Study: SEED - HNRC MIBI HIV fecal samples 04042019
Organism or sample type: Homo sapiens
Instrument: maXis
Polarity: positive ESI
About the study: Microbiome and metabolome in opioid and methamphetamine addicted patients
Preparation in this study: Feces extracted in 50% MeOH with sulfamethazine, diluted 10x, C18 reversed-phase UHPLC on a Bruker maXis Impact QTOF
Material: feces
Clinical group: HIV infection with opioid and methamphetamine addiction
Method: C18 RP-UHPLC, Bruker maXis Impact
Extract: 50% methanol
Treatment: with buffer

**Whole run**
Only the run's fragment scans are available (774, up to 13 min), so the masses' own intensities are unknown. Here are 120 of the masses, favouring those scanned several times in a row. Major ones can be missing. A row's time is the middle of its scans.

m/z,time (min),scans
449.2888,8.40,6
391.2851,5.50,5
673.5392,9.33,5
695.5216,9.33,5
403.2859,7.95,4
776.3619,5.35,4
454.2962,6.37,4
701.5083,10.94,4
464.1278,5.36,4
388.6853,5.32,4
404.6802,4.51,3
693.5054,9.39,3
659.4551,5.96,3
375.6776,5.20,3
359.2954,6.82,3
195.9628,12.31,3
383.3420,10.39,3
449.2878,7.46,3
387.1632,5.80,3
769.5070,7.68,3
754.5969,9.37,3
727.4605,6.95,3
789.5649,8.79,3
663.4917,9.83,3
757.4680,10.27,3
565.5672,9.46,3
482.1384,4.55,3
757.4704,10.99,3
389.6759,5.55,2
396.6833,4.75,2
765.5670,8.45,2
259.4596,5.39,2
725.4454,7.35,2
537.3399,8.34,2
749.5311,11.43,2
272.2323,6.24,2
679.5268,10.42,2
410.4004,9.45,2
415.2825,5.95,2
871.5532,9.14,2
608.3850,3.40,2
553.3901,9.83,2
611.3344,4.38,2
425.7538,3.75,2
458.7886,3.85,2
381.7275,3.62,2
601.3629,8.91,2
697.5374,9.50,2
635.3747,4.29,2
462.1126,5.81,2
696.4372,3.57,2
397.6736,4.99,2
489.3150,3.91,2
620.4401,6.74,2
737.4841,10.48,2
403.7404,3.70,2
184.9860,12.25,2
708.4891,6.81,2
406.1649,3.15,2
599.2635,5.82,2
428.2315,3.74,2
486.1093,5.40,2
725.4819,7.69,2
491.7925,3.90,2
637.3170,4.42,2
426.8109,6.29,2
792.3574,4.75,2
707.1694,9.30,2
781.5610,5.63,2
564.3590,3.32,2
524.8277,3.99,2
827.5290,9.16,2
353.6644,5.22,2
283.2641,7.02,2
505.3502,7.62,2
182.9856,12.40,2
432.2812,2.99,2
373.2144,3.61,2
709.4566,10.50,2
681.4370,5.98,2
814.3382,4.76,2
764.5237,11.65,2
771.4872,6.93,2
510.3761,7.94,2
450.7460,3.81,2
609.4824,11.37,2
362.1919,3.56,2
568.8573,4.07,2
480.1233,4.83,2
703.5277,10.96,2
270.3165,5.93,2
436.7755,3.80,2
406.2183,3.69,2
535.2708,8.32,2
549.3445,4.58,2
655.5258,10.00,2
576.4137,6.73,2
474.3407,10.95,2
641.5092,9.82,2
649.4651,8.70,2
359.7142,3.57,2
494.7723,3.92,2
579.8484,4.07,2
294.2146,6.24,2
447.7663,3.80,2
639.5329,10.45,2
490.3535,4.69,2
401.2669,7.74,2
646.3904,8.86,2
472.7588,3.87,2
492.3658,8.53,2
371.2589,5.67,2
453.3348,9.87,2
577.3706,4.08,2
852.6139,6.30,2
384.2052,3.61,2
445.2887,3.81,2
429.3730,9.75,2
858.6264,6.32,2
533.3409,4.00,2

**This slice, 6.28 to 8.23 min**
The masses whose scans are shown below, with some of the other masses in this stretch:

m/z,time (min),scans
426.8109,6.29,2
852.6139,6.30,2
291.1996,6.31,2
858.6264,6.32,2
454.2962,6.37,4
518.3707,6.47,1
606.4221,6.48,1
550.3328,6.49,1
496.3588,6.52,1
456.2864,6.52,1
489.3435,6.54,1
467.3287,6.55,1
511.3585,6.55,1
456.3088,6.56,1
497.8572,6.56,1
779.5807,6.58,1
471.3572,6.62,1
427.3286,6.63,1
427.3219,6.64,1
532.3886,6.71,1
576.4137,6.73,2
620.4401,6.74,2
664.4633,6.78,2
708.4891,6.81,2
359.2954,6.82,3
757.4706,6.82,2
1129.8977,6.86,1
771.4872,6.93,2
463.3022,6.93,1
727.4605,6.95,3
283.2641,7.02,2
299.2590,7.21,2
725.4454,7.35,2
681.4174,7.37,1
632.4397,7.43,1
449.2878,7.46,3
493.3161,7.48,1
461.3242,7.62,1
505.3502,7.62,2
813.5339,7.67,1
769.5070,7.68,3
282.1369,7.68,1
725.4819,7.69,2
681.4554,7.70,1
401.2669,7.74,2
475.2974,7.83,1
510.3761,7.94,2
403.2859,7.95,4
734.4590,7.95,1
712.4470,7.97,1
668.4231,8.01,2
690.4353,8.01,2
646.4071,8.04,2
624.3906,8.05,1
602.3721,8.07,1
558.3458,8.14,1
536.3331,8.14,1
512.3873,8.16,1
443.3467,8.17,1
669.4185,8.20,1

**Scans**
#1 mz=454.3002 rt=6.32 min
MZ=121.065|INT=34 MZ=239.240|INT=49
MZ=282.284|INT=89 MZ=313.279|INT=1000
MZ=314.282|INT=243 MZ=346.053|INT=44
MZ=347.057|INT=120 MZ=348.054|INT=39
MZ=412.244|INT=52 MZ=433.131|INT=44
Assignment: Tentative composition C22H42N2NaO6+. What was isolated is the M+1 isotope of that ion.

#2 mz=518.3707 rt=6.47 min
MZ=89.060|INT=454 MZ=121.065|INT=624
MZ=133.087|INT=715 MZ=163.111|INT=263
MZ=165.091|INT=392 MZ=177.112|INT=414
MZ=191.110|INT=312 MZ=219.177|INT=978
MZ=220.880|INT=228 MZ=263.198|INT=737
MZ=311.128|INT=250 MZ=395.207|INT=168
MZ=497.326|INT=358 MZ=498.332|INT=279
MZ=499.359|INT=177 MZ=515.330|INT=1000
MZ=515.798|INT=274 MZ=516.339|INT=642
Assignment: Tentative composition C27H52NO8+. This scan alone may not settle the call. Much of the strong signal is not assigned to this ion.

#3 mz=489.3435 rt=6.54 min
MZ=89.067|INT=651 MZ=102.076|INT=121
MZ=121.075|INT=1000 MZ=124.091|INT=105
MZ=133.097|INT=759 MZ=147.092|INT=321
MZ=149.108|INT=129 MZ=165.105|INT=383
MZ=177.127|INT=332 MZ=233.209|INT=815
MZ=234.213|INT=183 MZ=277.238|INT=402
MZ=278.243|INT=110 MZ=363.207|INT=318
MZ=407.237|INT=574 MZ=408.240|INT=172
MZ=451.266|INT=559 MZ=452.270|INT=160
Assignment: Small ions: 149.108 C9H13N2+, 147.092 C9H11N2+, 133.097 C5H13N2O2+. No formula scored well. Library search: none.

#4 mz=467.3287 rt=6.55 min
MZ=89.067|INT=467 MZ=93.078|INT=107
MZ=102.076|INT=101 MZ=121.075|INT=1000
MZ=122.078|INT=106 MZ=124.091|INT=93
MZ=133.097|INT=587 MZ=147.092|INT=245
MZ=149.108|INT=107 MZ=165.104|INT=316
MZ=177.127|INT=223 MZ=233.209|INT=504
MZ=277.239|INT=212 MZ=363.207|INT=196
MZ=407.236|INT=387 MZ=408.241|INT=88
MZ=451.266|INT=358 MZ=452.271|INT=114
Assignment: Small ions: 149.108 C9H13N2+, 147.092 C9H11N2+, 133.097 C5H13N2O2+. No formula scored well. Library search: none.

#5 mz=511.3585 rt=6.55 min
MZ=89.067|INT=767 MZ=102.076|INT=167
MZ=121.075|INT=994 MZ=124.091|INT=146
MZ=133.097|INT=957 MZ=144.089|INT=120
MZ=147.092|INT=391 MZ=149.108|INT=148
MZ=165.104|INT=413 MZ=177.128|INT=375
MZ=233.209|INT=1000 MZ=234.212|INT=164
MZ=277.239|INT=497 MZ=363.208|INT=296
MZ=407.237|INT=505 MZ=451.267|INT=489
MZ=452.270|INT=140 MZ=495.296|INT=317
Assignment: Small ions: 149.108 C9H13N2+, 147.092 C9H11N2+, 133.097 C5H13N2O2+. No formula scored well. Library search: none.

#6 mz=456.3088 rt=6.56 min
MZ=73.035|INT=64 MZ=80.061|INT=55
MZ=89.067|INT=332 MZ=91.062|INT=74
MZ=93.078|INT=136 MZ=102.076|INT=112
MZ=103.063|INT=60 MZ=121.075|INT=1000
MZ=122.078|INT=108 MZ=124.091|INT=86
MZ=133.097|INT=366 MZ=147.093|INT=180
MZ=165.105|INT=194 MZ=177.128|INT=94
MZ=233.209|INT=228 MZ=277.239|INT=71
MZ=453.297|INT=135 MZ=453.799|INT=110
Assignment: Small ions: 147.093 C9H11N2+, 133.097 C5H13N2O2+. No formula scored well. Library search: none.

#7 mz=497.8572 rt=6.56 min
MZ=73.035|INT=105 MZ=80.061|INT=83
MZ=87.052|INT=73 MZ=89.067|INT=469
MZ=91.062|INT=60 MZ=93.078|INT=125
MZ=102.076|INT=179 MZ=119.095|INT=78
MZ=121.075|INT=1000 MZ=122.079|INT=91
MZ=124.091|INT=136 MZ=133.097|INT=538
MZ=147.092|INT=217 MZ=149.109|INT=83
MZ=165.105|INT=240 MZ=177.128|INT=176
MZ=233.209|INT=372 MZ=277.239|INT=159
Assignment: Small ions: 147.092 C9H11N2+. No formula scored well. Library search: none.

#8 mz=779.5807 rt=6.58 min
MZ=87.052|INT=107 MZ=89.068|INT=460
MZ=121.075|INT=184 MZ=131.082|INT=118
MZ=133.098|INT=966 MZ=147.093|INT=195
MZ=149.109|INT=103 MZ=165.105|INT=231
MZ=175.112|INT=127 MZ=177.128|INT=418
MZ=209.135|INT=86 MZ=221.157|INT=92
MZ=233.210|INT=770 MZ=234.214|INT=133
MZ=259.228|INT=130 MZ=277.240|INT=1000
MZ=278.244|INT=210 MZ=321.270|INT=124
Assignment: Small ions: 133.098 C5H13N2O2+, 131.082 C5H11N2O2+. No formula scored well. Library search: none.

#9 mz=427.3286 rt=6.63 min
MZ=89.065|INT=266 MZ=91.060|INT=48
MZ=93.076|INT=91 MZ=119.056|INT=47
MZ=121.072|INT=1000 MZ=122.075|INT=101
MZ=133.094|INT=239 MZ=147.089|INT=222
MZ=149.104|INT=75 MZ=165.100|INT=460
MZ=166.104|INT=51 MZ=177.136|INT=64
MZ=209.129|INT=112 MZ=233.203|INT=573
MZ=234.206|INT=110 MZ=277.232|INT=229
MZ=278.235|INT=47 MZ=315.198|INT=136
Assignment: Tentative formulas, best first: C22H43N4O4+, score 0.15. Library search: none.

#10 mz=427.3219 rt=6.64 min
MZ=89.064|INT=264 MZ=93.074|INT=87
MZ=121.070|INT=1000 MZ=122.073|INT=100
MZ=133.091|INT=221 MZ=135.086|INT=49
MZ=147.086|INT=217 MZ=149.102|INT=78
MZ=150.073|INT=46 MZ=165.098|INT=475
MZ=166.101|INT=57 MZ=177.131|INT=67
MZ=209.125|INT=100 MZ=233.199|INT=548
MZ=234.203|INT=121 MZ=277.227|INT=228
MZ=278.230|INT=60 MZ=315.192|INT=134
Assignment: Tentative composition C28H43O3+. This spectrum alone may not be enough to confirm it. Much of the strong signal is not assigned to this ion.

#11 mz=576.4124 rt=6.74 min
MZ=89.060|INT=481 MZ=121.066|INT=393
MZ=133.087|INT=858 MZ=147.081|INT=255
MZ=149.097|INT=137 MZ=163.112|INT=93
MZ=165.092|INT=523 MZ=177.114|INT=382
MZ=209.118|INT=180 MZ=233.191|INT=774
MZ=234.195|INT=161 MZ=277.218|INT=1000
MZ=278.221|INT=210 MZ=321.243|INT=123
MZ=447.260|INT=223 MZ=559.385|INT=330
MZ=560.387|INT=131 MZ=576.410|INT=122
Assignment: Tentatively Anapoe-X-114, CC(C)(C)CC(C)(C)c1ccc(OCCOCCOCCOCCOCCOCCOCCOCCO)cc1 (C30H54O9, [M+NH4]+).
Structure candidates for C30H54O9 [M+NH4]+, most likely first:
Anapoe-X-114, CC(C)(C)CC(C)(C)c1ccc(OCCOCCOCCOCCOCCOCCOCCOCCO)cc1, p=0.59
none of these, p=0.41
Fragment ions:
m/z 576.410 precursor
m/z 559.385 C30H55O9+ loss of NH3
m/z 447.260 C22H39O9+
m/z 277.218 C18H29O2+
m/z 233.191 C16H25O+
m/z 209.118 C12H17O3+
m/z 165.092 C10H13O2+
m/z 163.112 C11H15O+
m/z 149.097 C10H13O+
m/z 147.081 C10H11O+
m/z 133.087 C6H13O3+
m/z 121.066 C8H9O+
m/z 89.060 C4H9O2+

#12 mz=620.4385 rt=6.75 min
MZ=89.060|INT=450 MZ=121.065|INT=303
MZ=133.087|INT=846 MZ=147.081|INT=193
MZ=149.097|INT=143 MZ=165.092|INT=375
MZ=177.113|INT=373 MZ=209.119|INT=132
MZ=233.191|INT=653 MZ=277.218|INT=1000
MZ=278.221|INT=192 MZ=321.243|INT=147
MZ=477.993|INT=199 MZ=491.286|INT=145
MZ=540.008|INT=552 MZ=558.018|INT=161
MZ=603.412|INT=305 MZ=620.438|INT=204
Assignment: Tentatively CCCCCCCCc1ccc(OCCOCCOCCOCCOCCOCCOCCOCCOCCO)cc1 or a related isomer (C32H58O10, [M+NH4]+).
Fragment ions:
m/z 620.438 precursor
m/z 603.412 C32H59O10+ loss of NH3
m/z 491.286 C24H43O10+
m/z 321.243 C20H33O3+
m/z 277.218 C18H29O2+
m/z 233.191 C16H25O+
m/z 209.119 C12H17O3+
m/z 177.113 C8H17O4+
m/z 165.092 C10H13O2+
m/z 149.097 C10H13O+
m/z 147.081 C10H11O+
m/z 133.087 C6H13O3+
m/z 121.065 C8H9O+
m/z 89.060 C4H9O2+

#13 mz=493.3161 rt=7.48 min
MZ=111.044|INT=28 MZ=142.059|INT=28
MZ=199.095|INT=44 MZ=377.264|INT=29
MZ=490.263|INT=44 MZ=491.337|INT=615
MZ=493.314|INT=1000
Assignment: Tentative composition C26H46NaO7+. This ion alone may not settle the call.

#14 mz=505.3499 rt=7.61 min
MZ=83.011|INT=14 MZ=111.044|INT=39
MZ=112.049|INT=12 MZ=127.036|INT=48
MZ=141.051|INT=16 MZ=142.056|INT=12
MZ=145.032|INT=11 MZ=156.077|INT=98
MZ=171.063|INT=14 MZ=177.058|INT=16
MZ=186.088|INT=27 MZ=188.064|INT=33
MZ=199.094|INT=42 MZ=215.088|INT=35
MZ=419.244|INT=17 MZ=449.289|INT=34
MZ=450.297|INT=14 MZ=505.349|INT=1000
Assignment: C28H50NaO6+; most likely C28H50O6 as [M+Na]+. No structure assigned.
Fragment ions:
m/z 505.349 precursor
m/z 449.289 C24H42NaO6+ loss of C4H8
m/z 199.094 C8H16NaO4+
m/z 171.063 C6H12NaO4+
m/z 111.044 C6H7O2+
m/z 83.011 C2H4NaO2+

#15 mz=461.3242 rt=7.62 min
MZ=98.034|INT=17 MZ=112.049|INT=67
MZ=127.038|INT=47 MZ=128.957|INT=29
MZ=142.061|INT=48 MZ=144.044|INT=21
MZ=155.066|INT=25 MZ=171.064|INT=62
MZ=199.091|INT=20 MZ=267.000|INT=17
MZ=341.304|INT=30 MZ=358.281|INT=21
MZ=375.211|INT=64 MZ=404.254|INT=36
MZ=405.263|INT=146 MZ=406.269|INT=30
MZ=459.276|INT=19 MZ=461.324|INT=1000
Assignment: Likely siloxane background ion. This scan alone may not settle the call.

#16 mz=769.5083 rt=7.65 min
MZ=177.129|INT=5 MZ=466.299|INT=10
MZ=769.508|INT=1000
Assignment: Tentative composition C40H74NaO12+. This ion alone may not settle the call.

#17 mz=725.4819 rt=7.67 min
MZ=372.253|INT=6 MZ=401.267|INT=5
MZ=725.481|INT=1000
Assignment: C38H70NaO11+; most likely C38H70O11 as [M+Na]+. No structure assigned. Class: Benzene and substituted derivatives. This ion alone may not settle the call.
Fragment ions:
m/z 725.481 precursor
m/z 401.267 C23H38NaO4+

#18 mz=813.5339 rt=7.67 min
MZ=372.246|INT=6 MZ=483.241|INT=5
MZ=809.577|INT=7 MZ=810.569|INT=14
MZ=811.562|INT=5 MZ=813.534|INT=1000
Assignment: Tentative composition C42H78NaO13+. This ion alone may not settle the call.

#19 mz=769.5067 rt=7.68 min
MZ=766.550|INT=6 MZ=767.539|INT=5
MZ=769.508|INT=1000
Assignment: Tentative composition C40H74NaO12+. This ion alone may not settle the call.

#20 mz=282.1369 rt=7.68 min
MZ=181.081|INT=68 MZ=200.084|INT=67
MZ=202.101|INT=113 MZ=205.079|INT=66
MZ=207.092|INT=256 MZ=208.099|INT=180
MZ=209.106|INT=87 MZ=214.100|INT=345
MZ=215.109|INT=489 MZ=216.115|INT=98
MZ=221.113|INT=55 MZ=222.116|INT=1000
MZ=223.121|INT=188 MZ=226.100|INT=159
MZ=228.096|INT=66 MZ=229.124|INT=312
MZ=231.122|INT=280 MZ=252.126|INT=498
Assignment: Neutral losses: CH2O to 252.126, C2H4O2 to 222.116. No formula scored well. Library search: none.

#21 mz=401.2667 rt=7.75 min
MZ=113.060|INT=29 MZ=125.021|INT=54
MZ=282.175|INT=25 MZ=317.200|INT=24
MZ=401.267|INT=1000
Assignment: C23H38NaO4+; most likely C23H38O4 as [M+Na]+. No structure assigned.
Fragment ions:
m/z 401.267 precursor
m/z 125.021 C4H6NaO3+
m/z 113.060 C6H9O2+

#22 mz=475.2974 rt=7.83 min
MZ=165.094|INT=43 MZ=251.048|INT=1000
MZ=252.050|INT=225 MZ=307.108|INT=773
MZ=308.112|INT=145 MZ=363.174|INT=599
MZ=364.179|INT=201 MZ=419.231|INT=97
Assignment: Tentatively bis(2,4-ditert-butylphenyl) hydrogen phosphate, CC(C)(C)c1ccc(OP(=O)(O)Oc2ccc(C(C)(C)C)cc2C(C)(C)C)c(C(C)(C)C)c1 (C28H43O4P, [M+H]+). This scan alone may not settle the call.
Structure candidates for C28H43O4P [M+H]+, most likely first:
bis(2,4-ditert-butylphenyl) hydrogen phosphate, CC(C)(C)c1ccc(OP(=O)(O)Oc2ccc(C(C)(C)C)cc2C(C)(C)C)c(C(C)(C)C)c1, p=0.54
none of these, p=0.46
Fragment ions:
m/z 363.174 C20H28O4P+
m/z 251.048 C12H12O4P+

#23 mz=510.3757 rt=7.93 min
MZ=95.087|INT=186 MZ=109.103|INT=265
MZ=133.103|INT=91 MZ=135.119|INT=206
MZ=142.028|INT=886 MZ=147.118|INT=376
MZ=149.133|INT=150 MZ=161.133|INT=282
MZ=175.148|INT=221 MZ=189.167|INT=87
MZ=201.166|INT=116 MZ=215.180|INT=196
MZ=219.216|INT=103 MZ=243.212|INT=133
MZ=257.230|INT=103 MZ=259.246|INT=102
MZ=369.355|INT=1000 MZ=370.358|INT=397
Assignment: Small ions: 161.133 C12H17+, 149.133 C11H17+, 147.118 C11H15+, 95.087 C7H11+. No formula scored well. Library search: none.

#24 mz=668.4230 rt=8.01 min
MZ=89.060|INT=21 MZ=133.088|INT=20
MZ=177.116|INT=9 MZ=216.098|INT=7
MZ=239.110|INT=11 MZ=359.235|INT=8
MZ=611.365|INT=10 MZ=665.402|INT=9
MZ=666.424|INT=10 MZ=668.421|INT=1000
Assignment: Tentative composition C36H62NO8S+. This scan alone may not settle the call.

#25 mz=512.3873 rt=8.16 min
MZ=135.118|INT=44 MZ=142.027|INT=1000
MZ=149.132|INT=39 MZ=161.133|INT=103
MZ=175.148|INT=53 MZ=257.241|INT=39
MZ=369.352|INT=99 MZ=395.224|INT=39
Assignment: C29H55NO4P+; most likely C29H54NO4P as [M+H]+. No structure assigned.
Structure candidates for C29H54NO4P [M+H]+, most likely first:
CC(C)CCCC(C)C1CCC2C3CCC4CC(OP(=O)(O)OCCN)CCC4(C)C3CCC12C (in silico), p=0.16
none of these, p=0.84
Fragment ions:
m/z 369.352 C27H45+
m/z 175.148 C13H19+
m/z 161.133 C12H17+
m/z 142.027 C2H9NO4P+
m/z 135.118 C10H15+

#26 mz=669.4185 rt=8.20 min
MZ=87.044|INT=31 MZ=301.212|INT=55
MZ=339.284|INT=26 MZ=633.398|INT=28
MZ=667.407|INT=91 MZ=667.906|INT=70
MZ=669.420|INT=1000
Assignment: Tentative composition C34H62NaO11+. This ion alone may not settle the call.

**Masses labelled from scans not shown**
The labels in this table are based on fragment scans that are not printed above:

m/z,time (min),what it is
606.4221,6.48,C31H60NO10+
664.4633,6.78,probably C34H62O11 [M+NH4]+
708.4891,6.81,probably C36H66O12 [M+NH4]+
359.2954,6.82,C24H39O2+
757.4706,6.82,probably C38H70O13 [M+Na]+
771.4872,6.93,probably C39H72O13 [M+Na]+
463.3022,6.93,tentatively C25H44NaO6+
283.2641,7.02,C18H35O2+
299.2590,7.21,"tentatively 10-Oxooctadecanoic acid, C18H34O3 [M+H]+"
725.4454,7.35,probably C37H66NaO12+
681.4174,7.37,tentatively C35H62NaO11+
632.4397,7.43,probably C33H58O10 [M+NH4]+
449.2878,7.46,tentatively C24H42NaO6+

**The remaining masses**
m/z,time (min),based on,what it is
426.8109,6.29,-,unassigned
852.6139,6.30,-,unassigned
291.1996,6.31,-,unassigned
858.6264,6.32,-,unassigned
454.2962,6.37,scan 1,perhaps an isotope peak of C22H42N2NaO6+
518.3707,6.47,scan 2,tentatively C27H52NO8+ (the spectrum may be mixed)
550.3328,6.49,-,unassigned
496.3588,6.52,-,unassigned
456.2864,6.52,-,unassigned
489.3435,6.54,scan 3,unassigned
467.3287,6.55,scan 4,unassigned
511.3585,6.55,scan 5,unassigned
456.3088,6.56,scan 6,unassigned
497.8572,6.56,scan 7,unassigned
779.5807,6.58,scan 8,unassigned
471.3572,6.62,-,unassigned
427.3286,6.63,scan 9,unassigned
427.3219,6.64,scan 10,tentatively C28H43O3+ (the spectrum may be mixed)
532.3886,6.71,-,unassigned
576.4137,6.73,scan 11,"tentatively Anapoe-X-114, C30H54O9 [M+NH4]+, usually a lab contaminant"
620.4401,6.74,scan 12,"tentatively CCCCCCCCc1ccc(OCCOCCOCCOCCOCCOCCOCCOCCOCCO)cc1 or an isomer, C32H58O10 [M+NH4]+, usually a lab contaminant"
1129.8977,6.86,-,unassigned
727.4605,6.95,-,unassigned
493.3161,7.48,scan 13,tentatively C26H46NaO7+
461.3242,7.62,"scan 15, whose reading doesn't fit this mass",unassigned
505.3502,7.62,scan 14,probably C28H50O6 [M+Na]+
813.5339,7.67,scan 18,tentatively C42H78NaO13+
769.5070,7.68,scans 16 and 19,tentatively C40H74NaO12+
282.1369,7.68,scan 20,unassigned
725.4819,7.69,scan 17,probably C38H70O11 [M+Na]+
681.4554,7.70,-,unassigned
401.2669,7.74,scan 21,probably C23H38O4 [M+Na]+
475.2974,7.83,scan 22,"tentatively bis(2,4-ditert-butylphenyl) hydrogen phosphate, C28H43O4P [M+H]+, usually a lab contaminant"
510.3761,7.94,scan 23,unassigned
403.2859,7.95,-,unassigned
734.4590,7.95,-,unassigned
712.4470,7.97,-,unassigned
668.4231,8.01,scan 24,tentatively C36H62NO8S+
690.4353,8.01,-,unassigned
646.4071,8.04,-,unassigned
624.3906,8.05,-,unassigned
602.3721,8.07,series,"likely an ethoxylated polymer, in a series 44.026 Da apart in neutral mass"
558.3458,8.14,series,"likely an ethoxylated polymer, in a series 44.026 Da apart in neutral mass"
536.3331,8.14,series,"likely an ethoxylated polymer, in a series 44.026 Da apart in neutral mass"
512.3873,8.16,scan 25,probably C29H54NO4P [M+H]+
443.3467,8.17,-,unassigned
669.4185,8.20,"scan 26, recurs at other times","tentatively C34H62NaO11+ (perhaps background, or a peak's tail)"